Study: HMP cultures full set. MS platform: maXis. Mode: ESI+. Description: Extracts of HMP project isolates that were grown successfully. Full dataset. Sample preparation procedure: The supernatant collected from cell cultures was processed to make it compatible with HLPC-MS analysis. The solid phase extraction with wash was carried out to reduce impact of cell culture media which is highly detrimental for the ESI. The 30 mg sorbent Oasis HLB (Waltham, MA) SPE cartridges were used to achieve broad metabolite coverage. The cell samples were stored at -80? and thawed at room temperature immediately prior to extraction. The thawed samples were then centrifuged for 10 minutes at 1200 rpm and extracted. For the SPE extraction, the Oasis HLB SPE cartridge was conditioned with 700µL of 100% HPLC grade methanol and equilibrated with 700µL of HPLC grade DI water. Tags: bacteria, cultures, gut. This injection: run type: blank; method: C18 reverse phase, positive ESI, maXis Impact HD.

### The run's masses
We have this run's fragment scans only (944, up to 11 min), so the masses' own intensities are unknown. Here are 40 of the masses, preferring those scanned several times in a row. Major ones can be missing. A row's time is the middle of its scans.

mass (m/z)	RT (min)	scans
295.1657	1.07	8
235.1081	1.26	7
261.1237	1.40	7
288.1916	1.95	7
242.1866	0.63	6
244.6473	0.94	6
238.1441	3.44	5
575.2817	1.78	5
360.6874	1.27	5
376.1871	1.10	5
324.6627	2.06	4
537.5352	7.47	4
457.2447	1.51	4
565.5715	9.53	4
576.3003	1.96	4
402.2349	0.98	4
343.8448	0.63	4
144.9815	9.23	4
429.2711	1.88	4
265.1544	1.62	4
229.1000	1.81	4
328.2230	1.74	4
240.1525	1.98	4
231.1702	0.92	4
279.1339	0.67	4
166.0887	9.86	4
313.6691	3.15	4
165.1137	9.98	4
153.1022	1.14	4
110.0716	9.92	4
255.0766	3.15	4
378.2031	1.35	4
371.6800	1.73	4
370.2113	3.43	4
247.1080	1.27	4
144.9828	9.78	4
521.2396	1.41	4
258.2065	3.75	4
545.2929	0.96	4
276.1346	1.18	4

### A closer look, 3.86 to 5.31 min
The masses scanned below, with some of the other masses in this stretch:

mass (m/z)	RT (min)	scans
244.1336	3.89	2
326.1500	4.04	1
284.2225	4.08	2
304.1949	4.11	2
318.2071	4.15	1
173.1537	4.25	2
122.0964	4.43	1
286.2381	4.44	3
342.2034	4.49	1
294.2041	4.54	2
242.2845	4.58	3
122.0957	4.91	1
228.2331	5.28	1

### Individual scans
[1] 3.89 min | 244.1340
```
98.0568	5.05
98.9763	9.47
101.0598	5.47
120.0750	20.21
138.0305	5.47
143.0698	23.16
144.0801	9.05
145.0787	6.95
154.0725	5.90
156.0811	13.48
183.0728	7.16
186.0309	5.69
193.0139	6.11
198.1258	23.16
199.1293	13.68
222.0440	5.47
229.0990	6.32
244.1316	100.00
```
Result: Best ion formula, uncertain: C15H18NO2+. This scan alone may not settle the call.

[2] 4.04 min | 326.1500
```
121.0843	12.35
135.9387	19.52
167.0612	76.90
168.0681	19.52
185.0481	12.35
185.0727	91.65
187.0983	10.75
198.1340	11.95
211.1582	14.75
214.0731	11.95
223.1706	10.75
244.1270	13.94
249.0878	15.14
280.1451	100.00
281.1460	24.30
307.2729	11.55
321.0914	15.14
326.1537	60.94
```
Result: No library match. Formula: undetermined. Precursor loses CH2O2 to 280.1451.

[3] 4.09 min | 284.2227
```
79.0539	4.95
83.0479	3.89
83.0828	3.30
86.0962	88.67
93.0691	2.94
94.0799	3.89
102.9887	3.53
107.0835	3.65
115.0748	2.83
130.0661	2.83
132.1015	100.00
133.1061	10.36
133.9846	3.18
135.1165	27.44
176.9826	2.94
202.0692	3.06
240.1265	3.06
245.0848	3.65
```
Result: Ion formula C16H30NO3+; adduct and structure open. (p = 1.00).
Peak formulas, by exact mass:
- m/z 79.0539 C6H7+
- m/z 86.0962 C5H12N+
- m/z 132.1015 C6H14NO2+
- m/z 135.1165 C10H15+

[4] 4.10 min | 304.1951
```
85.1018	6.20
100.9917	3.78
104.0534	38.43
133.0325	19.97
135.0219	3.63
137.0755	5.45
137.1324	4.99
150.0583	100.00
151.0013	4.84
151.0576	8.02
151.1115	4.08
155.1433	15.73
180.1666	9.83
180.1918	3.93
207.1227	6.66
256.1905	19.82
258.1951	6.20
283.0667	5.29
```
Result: [M+H]+ of C15H29NO3S; a weak lead is 2-(decanoylamino)-4-methylsulfanylbutanoic acid, CCCCCCCCCC(=O)NC(CCSC)C(=O)O or something close to it. This scan alone may not settle the call. (p = 0.70).
Peak formulas, by exact mass:
- m/z 85.1018 C6H13+
- m/z 104.0534 C4H10NS+
- m/z 137.1324 C10H17+
- m/z 150.0583 C5H12NO2S+
- m/z 151.0576 C9H11S+
- m/z 151.1115 C10H15O+
- m/z 155.1433 C10H19O+
- m/z 256.1905 C14H26NO3+ (CH4S lost)
Structure candidates for C15H29NO3S [M+H]+, most likely first:
- 2-(decanoylamino)-4-methylsulfanylbutanoic acid, CCCCCCCCCC(=O)NC(CCSC)C(=O)O, p=0.29
- something else, p=0.71

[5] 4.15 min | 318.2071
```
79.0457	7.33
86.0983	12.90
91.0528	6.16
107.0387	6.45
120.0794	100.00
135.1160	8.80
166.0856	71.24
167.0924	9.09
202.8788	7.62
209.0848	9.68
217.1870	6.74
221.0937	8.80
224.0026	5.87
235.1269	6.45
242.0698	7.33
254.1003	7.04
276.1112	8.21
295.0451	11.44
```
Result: Best ion formula, uncertain: C19H28NO3+.

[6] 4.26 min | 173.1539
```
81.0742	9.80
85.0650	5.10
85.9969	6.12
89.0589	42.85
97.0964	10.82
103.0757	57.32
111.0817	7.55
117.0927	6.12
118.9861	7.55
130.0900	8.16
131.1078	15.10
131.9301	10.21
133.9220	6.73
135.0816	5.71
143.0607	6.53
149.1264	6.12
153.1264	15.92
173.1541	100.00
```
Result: Likely formula C10H20O2 ([M+H]+, ion C10H21O2+).

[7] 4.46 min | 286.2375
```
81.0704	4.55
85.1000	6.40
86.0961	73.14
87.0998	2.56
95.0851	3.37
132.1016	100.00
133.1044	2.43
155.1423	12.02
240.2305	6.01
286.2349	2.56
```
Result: [M+H]+ of C16H31NO3; a weak lead is 2-(decanoylamino)hexanoic acid, CCCCCCCCCC(=O)NC(CCCC)C(=O)O or something close to it. (p = 0.51).
Peak formulas, by exact mass:
- m/z 81.0704 C6H9+
- m/z 85.1000 C6H13+
- m/z 86.0961 C5H12N+
- m/z 132.1016 C6H14NO2+
- m/z 155.1423 C10H19O+
- m/z 240.2305 C15H30NO+ (CH2O2 lost)
- m/z 286.2349 C16H32NO3+ precursor

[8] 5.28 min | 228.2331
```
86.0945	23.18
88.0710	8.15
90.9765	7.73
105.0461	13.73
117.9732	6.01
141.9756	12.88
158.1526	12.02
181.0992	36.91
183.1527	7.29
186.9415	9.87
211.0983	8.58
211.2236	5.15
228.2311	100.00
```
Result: Best ion formula, uncertain: C14H30NO+. This scan alone may not settle the call.

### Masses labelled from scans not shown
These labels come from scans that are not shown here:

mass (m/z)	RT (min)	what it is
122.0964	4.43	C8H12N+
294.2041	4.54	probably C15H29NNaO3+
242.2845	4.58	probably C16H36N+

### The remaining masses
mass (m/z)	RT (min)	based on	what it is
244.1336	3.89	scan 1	tentatively C15H18NO2+
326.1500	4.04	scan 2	unknown
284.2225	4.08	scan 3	C16H30NO3+
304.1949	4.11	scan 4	tentatively 2-(decanoylamino)-4-methylsulfanylbutanoic acid or an isomer, C15H29NO3S [M+H]+
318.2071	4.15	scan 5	tentatively C19H28NO3+
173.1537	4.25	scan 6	probably C10H20O2 [M+H]+
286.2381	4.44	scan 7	tentatively 2-(decanoylamino)hexanoic acid or an isomer, C16H31NO3 [M+H]+
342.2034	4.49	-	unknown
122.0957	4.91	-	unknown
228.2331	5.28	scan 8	tentatively C14H30NO+